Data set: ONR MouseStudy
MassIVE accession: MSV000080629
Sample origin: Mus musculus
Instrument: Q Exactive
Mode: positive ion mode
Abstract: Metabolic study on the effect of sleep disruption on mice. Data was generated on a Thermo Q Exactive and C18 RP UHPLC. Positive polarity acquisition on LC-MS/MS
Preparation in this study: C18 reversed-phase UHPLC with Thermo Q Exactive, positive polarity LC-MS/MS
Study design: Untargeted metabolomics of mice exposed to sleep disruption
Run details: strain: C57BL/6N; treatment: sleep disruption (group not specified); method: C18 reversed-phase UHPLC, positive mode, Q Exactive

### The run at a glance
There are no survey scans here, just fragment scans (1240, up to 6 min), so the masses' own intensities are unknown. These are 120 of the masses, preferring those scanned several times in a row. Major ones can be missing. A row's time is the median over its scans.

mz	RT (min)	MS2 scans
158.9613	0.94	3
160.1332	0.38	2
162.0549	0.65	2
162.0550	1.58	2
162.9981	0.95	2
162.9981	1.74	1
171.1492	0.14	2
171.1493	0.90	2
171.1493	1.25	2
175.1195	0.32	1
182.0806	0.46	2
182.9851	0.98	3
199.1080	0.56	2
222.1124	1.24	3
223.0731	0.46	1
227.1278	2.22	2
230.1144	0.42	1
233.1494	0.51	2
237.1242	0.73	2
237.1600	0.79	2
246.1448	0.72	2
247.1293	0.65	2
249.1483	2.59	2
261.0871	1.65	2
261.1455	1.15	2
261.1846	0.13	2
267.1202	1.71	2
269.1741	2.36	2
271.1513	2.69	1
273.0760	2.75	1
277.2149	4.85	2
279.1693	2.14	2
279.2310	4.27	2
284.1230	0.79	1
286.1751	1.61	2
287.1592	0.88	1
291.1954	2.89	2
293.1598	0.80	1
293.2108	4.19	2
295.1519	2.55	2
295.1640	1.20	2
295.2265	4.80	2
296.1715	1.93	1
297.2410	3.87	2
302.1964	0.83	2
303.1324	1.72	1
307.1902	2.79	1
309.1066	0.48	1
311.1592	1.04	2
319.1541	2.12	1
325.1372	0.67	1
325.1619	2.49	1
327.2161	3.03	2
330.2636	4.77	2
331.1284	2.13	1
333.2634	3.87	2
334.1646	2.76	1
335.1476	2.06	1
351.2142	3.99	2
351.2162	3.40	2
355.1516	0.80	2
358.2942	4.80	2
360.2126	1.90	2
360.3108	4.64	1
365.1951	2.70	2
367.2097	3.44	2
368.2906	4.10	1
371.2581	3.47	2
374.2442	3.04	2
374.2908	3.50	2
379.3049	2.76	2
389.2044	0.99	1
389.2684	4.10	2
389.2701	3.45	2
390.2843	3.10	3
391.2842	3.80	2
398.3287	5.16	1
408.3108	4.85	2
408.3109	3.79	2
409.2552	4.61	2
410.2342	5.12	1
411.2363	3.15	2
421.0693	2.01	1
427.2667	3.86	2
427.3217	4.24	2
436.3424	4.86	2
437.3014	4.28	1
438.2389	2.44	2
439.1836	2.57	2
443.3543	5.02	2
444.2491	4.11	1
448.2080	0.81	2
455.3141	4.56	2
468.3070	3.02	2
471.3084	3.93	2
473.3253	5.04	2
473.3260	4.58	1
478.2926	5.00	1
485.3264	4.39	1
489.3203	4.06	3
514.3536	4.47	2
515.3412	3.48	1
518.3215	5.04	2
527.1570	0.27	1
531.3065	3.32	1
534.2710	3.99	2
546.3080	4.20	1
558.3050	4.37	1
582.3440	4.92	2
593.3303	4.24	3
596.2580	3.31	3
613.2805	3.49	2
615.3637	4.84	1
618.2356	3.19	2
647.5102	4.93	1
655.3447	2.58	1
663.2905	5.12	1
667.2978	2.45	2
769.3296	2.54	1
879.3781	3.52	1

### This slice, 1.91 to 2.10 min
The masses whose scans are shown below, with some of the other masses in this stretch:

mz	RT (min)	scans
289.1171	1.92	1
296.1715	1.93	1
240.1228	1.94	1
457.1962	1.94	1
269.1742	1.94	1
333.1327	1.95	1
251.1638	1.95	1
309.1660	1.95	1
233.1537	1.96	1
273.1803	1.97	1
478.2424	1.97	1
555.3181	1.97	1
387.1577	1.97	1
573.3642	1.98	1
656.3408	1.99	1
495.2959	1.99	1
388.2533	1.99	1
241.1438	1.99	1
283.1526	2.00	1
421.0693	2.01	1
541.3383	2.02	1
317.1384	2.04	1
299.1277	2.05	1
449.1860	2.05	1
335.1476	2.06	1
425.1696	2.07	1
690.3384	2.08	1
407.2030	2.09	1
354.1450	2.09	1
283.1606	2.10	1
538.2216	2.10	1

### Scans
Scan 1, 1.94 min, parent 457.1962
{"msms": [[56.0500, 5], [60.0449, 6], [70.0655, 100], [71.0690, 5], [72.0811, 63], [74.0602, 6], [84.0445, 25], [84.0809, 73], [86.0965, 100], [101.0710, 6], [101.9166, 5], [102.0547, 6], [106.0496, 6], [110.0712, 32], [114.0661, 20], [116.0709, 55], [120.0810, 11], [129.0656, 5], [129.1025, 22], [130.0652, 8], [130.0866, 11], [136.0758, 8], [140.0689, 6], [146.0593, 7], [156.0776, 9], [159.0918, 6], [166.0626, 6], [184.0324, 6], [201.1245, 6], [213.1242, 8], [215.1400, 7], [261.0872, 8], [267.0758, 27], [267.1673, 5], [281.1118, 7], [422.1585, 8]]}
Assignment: By mass alone: 130.0652 C9H8N+, 120.0810 C8H10N+, 116.0709 C5H10NO2+, 106.0496 C3H8NO3+, 102.0547 C4H8NO2+, 101.0710 C4H9N2O+, 86.0965 C5H12N+, 84.0809 C5H10N+, 84.0445 C4H6NO+, 74.0602 C3H8NO+, 72.0811 C4H10N+, 70.0655 C4H8N+, 60.0449 C2H6NO+, 56.0500 C3H6N+. Formula: undetermined. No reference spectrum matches.

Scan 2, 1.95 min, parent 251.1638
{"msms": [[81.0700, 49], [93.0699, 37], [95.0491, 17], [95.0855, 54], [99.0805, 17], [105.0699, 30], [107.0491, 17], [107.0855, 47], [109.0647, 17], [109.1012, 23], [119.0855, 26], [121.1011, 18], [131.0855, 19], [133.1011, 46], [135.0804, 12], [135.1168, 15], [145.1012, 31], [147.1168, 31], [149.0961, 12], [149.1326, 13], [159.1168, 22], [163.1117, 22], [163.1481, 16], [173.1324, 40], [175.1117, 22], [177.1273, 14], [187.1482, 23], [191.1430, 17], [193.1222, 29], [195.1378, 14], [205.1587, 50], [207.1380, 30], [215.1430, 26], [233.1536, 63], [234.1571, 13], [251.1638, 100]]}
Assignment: Likely formula C15H22O3 ([M+H]+, ion C15H23O3+).
Assigned peaks:
  m/z 251.1638 C15H23O3+ precursor
  m/z 233.1536 C15H21O2+ loss of H2O
  m/z 215.1430 C15H19O+ loss of 2 H2O
  m/z 207.1380 C13H19O2+ loss of C2H4O
  m/z 205.1587 C14H21O+ loss of CH2O2
  m/z 195.1378 C12H19O2+ loss of C3H4O
  m/z 193.1222 C12H17O2+ loss of C3H6O
  m/z 191.1430 C13H19O+ loss of C2H4O2
  m/z 187.1482 C14H19+ loss of CH2O2 + H2O
  m/z 177.1273 C12H17O+ loss of C3H6O2
  m/z 175.1117 C12H15O+ loss of C3H8O2
  m/z 173.1324 C13H17+ loss of C2H6O3
  m/z 163.1481 C12H19+ loss of C3H4O3
  m/z 163.1117 C11H15O+ loss of C4H8O2
  m/z 159.1168 C12H15+ loss of C3H8O3
  m/z 149.1326 C11H17+
  m/z 149.0961 C10H13O+
  m/z 147.1168 C11H15+
  m/z 145.1012 C11H13+
  m/z 135.1168 C10H15+
  m/z 135.0804 C9H11O+
  m/z 133.1011 C10H13+
  m/z 131.0855 C10H11+
  m/z 121.1011 C9H13+
  m/z 119.0855 C9H11+
  m/z 109.1012 C8H13+
  m/z 109.0647 C7H9O+
  m/z 107.0855 C8H11+
  m/z 107.0491 C7H7O+
  m/z 105.0699 C8H9+
  m/z 99.0805 C6H11O+
  m/z 95.0855 C7H11+
  m/z 95.0491 C6H7O+
  m/z 93.0699 C7H9+
  m/z 81.0700 C6H9+

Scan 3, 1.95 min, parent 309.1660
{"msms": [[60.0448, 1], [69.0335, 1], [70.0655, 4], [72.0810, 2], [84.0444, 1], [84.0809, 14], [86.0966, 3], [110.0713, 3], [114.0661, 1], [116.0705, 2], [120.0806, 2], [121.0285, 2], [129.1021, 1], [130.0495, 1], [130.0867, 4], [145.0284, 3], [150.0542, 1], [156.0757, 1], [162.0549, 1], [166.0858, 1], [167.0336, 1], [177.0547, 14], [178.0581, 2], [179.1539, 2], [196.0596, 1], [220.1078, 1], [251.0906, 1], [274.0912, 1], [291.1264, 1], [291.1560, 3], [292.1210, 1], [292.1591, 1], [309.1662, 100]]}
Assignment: Neutral losses: H2O to 291.1560. By mass alone: 116.0705 C5H10NO2+, 86.0966 C5H12N+, 84.0809 C5H10N+, 84.0444 C4H6NO+, 72.0810 C4H10N+, 70.0655 C4H8N+. Formula: undetermined. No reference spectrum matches.

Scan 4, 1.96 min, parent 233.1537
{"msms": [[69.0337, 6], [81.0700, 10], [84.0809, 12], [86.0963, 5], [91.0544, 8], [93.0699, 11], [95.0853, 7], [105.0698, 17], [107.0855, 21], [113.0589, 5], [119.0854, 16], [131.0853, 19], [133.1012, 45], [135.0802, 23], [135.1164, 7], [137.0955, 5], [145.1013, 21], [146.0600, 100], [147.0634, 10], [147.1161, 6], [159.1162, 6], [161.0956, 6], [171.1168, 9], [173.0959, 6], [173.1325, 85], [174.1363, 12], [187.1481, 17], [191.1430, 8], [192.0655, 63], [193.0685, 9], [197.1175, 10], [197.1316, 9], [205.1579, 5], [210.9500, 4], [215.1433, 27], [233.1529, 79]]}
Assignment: Comes out with scan 2, and the two masses fit one molecule, C15H22O3, as [M+H]+ there and [M+H-H2O]+ here. From this scan alone: Neutral losses: H2O to 215.1433, CH2O2 to 187.1481, C2H4O2 to 173.1325. By mass alone: 173.1325 C13H17+, 171.1168 C13H15+, 145.1013 C11H13+, 135.1164 C10H15+, 133.1012 C10H13+, 131.0853 C10H11+, 119.0854 C9H11+, 107.0855 C8H11+, 105.0698 C8H9+, 95.0853 C7H11+, 93.0699 C7H9+, 91.0544 C7H7+, 84.0809 C5H10N+, 81.0700 C6H9+. Formula: undetermined. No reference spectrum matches.

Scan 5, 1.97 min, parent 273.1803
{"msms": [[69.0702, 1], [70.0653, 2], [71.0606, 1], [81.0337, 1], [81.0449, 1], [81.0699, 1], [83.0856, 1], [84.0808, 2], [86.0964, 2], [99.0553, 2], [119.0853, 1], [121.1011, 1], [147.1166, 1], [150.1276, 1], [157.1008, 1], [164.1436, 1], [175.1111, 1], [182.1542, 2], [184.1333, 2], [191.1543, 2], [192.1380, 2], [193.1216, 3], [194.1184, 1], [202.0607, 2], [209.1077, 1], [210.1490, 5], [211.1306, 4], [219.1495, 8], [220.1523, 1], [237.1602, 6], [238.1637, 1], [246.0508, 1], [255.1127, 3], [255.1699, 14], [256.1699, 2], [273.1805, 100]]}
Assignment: Likely formula C13H24N2O4 ([M+H]+, ion C13H25N2O4+).
Assigned peaks:
  m/z 273.1805 C13H25N2O4+ precursor
  m/z 255.1699 C13H23N2O3+ loss of H2O
  m/z 237.1602 C13H21N2O2+ loss of 2 H2O
  m/z 219.1495 C13H19N2O+ loss of 3 H2O
  m/z 210.1490 C12H20NO2+ loss of CH5NO2
  m/z 194.1184 C11H16NO2+
  m/z 193.1216 C12H17O2+
  m/z 192.1380 C12H18NO+
  m/z 191.1543 C12H19N2+
  m/z 184.1333 C10H18NO2+ loss of C3H7NO2
  m/z 182.1542 C11H20NO+ loss of C2H5NO3
  m/z 175.1111 C12H15O+
  m/z 164.1436 C11H18N+
  m/z 157.1008 C12H13+
  m/z 150.1276 C10H16N+
  m/z 147.1166 C11H15+
  m/z 121.1011 C9H13+
  m/z 119.0853 C9H11+
  m/z 99.0553 C4H7N2O+
  m/z 86.0964 C5H12N+
  m/z 84.0808 C5H10N+
  m/z 83.0856 C6H11+
  m/z 81.0699 C6H9+
  m/z 81.0449 C4H5N2+
  m/z 81.0337 C5H5O+
  m/z 71.0606 C3H7N2+
  m/z 70.0653 C4H8N+
  m/z 69.0702 C5H9+

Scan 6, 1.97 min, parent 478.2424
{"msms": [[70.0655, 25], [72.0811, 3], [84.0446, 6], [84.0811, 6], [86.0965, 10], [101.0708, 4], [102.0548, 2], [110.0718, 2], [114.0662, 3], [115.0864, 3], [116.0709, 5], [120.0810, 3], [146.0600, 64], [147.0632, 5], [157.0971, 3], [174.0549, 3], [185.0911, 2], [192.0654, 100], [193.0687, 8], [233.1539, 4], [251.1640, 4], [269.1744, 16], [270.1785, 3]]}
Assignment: Ion formula probably C25H36NO8+.
Assigned peaks:
  m/z 269.1744 C15H25O4+
  m/z 192.0654 C10H10NO3+
  m/z 146.0600 C9H8NO+
  m/z 116.0709 C5H10NO2+
  m/z 86.0965 C5H12N+
  m/z 84.0811 C5H10N+
  m/z 84.0446 C4H6NO+
  m/z 70.0655 C4H8N+

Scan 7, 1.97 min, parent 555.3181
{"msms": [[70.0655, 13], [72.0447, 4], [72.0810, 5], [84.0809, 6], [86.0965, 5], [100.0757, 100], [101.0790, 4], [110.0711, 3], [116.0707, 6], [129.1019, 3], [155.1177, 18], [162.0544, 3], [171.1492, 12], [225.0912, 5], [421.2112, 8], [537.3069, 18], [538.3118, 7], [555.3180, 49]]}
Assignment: Likely formula C30H42N4O6 ([M+H]+, ion C30H43N4O6+). A better scan would help confirm this.
Assigned peaks:
  m/z 555.3180 C30H43N4O6+ precursor
  m/z 537.3069 C30H41N4O5+ loss of H2O
  m/z 225.0912 C15H13O2+
  m/z 171.1492 C9H19N2O+
  m/z 155.1177 C8H15N2O+
  m/z 116.0707 C5H10NO2+
  m/z 100.0757 C5H10NO+
  m/z 86.0965 C5H12N+
  m/z 84.0809 C5H10N+
  m/z 72.0810 C4H10N+
  m/z 70.0655 C4H8N+

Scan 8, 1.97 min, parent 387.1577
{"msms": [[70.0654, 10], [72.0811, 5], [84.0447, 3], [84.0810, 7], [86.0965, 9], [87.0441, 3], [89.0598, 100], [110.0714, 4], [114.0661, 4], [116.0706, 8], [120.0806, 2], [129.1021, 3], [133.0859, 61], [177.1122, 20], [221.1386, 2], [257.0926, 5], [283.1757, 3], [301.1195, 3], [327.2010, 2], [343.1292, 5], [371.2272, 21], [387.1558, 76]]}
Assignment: By mass alone: 116.0706 C5H10NO2+, 89.0598 C4H9O2+, 86.0965 C5H12N+, 84.0810 C5H10N+, 72.0811 C4H10N+, 70.0654 C4H8N+. Formula: undetermined. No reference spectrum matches.

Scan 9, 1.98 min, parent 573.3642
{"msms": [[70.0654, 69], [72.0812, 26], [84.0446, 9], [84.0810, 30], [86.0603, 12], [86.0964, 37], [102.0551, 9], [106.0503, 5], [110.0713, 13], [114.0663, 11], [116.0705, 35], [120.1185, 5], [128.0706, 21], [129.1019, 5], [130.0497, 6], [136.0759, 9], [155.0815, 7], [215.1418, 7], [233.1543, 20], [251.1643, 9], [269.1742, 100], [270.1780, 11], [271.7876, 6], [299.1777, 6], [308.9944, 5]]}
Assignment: By mass alone: 130.0497 C5H8NO3+, 116.0705 C5H10NO2+, 102.0551 C4H8NO2+, 86.0964 C5H12N+, 86.0603 C4H8NO+, 84.0810 C5H10N+, 84.0446 C4H6NO+, 72.0812 C4H10N+, 70.0654 C4H8N+. Formula: undetermined. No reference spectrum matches.

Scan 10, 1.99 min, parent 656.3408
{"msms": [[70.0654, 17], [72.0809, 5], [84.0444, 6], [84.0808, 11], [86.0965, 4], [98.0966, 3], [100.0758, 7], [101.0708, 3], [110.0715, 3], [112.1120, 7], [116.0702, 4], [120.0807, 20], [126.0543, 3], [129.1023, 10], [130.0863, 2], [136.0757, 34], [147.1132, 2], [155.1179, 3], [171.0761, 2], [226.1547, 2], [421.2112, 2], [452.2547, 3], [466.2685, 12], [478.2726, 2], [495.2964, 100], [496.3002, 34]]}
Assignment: By mass alone: 120.0807 C8H10N+, 112.1120 C7H14N+, 84.0808 C5H10N+, 84.0444 C4H6NO+, 72.0809 C4H10N+, 70.0654 C4H8N+. Formula: undetermined. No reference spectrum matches.

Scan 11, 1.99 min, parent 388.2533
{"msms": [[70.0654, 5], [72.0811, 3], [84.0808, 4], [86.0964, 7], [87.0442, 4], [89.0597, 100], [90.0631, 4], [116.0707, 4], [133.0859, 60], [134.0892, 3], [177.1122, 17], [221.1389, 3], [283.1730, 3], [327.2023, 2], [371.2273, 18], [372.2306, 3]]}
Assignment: Likely Octaethylene glycol, OCCOCCOCCOCCOCCOCCOCCOCCO (C16H34O9, [M+NH4]+). Class: Organooxygen compounds.
Chance of each structure for C16H34O9 [M+NH4]+:
  Octaethylene glycol, OCCOCCOCCOCCOCCOCCOCCOCCO (89%)
  not listed (11%)
Assigned peaks:
  m/z 371.2273 C16H35O9+ loss of NH3
  m/z 177.1122 C8H17O4+ from *CCOCCOCCOCCO
  m/z 133.0859 C6H13O3+ from *CCOCCOCCO
  m/z 89.0597 C4H9O2+ from *CCOCCO
  m/z 87.0442 C4H7O2+

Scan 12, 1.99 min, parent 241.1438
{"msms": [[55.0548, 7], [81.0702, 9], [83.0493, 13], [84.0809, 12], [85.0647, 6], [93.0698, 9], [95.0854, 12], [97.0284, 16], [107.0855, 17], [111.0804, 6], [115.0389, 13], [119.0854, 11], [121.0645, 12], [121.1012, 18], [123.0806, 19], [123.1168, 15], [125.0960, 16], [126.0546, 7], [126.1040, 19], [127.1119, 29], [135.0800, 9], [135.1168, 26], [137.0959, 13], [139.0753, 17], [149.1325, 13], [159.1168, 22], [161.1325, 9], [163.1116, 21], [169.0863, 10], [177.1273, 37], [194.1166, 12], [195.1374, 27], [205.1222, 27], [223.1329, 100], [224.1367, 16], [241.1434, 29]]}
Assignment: Neutral losses: H2O to 223.1329, 2 H2O to 205.1222, CH2O2 + H2O to 177.1273, C6H10O4 to 95.0854. By mass alone: 161.1325 C12H17+, 149.1325 C11H17+, 135.1168 C10H15+, 123.1168 C9H15+, 121.1012 C9H13+, 119.0854 C9H11+, 115.0389 C5H7O3+, 107.0855 C8H11+, 95.0854 C7H11+, 93.0698 C7H9+, 84.0809 C5H10N+, 81.0702 C6H9+, 55.0548 C4H7+. Formula: undetermined. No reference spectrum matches.

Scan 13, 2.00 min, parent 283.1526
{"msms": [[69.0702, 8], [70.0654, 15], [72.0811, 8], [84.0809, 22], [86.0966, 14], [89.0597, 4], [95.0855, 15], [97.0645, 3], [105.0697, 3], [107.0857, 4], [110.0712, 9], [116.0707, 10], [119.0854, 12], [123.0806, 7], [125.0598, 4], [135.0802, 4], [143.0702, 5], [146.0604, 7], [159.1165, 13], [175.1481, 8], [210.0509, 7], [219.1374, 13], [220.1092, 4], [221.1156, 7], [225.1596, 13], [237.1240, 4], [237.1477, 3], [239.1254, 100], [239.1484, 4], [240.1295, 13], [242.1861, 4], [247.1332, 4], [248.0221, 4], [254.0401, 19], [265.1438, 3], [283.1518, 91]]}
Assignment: Neutral losses: CH2O2 + H2O to 219.1374. By mass alone: 159.1165 C12H15+, 119.0854 C9H11+, 116.0707 C5H10NO2+, 95.0855 C7H11+, 86.0966 C5H12N+, 84.0809 C5H10N+, 72.0811 C4H10N+, 70.0654 C4H8N+, 69.0702 C5H9+. Formula: undetermined. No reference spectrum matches.

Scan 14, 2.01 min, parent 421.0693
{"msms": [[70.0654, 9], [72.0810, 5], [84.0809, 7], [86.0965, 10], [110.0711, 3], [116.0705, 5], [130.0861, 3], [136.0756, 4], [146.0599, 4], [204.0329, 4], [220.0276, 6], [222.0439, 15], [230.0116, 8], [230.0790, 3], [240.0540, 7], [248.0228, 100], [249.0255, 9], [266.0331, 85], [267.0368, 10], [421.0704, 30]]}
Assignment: By mass alone: 86.0965 C5H12N+, 84.0809 C5H10N+, 70.0654 C4H8N+. Tentative formulas, best first: C18H17N2O8S+ 0.28. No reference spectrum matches.

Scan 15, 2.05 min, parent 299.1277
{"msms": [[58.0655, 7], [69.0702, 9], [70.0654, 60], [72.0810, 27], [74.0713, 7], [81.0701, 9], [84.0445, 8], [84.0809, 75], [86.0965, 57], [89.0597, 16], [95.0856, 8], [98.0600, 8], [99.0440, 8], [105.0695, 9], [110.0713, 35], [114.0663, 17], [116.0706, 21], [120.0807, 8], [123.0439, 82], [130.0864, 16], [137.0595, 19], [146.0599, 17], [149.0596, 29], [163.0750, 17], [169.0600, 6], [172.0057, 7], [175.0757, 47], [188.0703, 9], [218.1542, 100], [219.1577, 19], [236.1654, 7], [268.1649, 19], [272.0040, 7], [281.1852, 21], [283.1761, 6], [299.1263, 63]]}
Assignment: By mass alone: 120.0807 C8H10N+, 116.0706 C5H10NO2+, 105.0695 C8H9+, 95.0856 C7H11+, 89.0597 C4H9O2+, 86.0965 C5H12N+, 84.0809 C5H10N+, 84.0445 C4H6NO+, 81.0701 C6H9+, 74.0713 C2H8N3+, 72.0810 C4H10N+, 70.0654 C4H8N+, 69.0702 C5H9+, 58.0655 C3H8N+. Formula: undetermined. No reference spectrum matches.

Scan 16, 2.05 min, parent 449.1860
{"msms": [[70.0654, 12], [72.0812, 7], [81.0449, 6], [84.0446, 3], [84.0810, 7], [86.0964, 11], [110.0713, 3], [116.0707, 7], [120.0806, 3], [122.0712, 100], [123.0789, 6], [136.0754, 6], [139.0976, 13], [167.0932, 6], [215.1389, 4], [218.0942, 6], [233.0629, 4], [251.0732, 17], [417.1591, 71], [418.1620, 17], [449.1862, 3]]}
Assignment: Ion formula probably C21H29N4O5S+.
Assigned peaks:
  m/z 449.1862 C21H29N4O5S+ precursor
  m/z 417.1591 C20H25N4O4S+ loss of CH4O
  m/z 251.0732 C13H15O3S+
  m/z 233.0629 C13H13O2S+
  m/z 167.0932 C7H11N4O+
  m/z 139.0976 C6H11N4+
  m/z 136.0754 C8H10NO+
  m/z 122.0712 C6H8N3+
  m/z 116.0707 C5H10NO2+
  m/z 86.0964 C5H12N+
  m/z 84.0810 C5H10N+
  m/z 81.0449 C4H5N2+
  m/z 72.0812 C4H10N+
  m/z 70.0654 C4H8N+

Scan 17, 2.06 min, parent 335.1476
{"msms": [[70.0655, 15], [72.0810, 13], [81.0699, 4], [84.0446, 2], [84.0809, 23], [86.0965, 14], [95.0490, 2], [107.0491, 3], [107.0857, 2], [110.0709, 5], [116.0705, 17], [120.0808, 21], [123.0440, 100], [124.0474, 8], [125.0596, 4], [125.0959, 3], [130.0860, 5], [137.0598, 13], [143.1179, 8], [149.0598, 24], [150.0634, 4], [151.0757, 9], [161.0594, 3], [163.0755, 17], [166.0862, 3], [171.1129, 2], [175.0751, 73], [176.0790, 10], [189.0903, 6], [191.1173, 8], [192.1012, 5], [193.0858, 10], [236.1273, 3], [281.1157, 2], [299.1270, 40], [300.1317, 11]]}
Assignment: Neutral losses: 2 H2O to 299.1270. By mass alone: 120.0808 C8H10N+, 116.0705 C5H10NO2+, 86.0965 C5H12N+, 84.0809 C5H10N+, 72.0810 C4H10N+, 70.0655 C4H8N+. Formula: undetermined. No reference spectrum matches.

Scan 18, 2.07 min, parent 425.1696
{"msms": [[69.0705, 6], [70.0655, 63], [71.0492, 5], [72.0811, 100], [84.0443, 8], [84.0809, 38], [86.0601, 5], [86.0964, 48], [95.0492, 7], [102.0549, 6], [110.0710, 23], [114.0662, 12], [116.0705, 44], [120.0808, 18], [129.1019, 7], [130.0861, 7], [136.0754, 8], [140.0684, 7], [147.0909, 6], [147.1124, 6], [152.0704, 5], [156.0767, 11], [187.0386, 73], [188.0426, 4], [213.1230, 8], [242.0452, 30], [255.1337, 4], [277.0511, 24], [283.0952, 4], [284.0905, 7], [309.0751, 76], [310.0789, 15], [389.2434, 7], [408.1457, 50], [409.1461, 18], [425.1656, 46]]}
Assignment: Likely formula C23H24N2O6 ([M+H]+, ion C23H25N2O6+). A better scan would help confirm this.
Assigned peaks:
  m/z 408.1457 C23H22NO6+ loss of NH3
  m/z 309.0751 C18H13O5+
  m/z 284.0905 C16H14NO4+
  m/z 283.0952 C17H15O4+
  m/z 277.0511 C17H9O4+
  m/z 255.1337 C12H19N2O4+
  m/z 242.0452 C13H8NO4+
  m/z 213.1230 C10H17N2O3+
  m/z 187.0386 C11H7O3+
  m/z 152.0704 C8H10NO2+
  m/z 147.1124 C6H15N2O2+
  m/z 147.0909 C9H11N2+
  m/z 136.0754 C8H10NO+
  m/z 130.0861 C6H12NO2+
  m/z 129.1019 C6H13N2O+
  m/z 120.0808 C8H10N+
  m/z 116.0705 C5H10NO2+
  m/z 102.0549 C4H8NO2+
  m/z 95.0492 C6H7O+
  m/z 86.0964 C5H12N+
  m/z 86.0601 C4H8NO+
  m/z 84.0809 C5H10N+
  m/z 84.0443 C4H6NO+
  m/z 72.0811 C4H10N+
  m/z 71.0492 C4H7O+
  m/z 70.0655 C4H8N+
  m/z 69.0705 C5H9+

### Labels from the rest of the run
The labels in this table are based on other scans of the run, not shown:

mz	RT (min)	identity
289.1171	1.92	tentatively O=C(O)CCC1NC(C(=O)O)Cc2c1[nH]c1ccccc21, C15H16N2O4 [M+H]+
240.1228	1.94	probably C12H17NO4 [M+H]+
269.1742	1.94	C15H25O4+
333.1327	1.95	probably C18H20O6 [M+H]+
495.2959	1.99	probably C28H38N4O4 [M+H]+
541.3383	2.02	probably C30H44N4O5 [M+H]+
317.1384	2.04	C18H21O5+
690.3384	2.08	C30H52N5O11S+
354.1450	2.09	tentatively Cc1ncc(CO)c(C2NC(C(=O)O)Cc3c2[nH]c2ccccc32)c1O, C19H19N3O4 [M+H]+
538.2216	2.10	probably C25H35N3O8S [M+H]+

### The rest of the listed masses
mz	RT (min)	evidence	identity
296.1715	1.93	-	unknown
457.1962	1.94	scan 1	unknown
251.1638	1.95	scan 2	probably C15H22O3 [M+H]+
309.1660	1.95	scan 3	unknown
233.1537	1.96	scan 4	unknown
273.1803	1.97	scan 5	probably C13H24N2O4 [M+H]+
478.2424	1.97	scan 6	tentatively C25H36NO8+
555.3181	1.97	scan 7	probably C30H42N4O6 [M+H]+
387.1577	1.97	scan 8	unknown
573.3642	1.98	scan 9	unknown
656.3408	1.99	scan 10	unknown
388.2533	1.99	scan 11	likely Octaethylene glycol, C16H34O9 [M+NH4]+, usually a lab contaminant
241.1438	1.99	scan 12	unknown
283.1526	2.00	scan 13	unknown
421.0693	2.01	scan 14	unknown
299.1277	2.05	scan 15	unknown
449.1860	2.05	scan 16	tentatively C21H29N4O5S+
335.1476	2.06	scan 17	unknown
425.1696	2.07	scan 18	probably C23H24N2O6 [M+H]+
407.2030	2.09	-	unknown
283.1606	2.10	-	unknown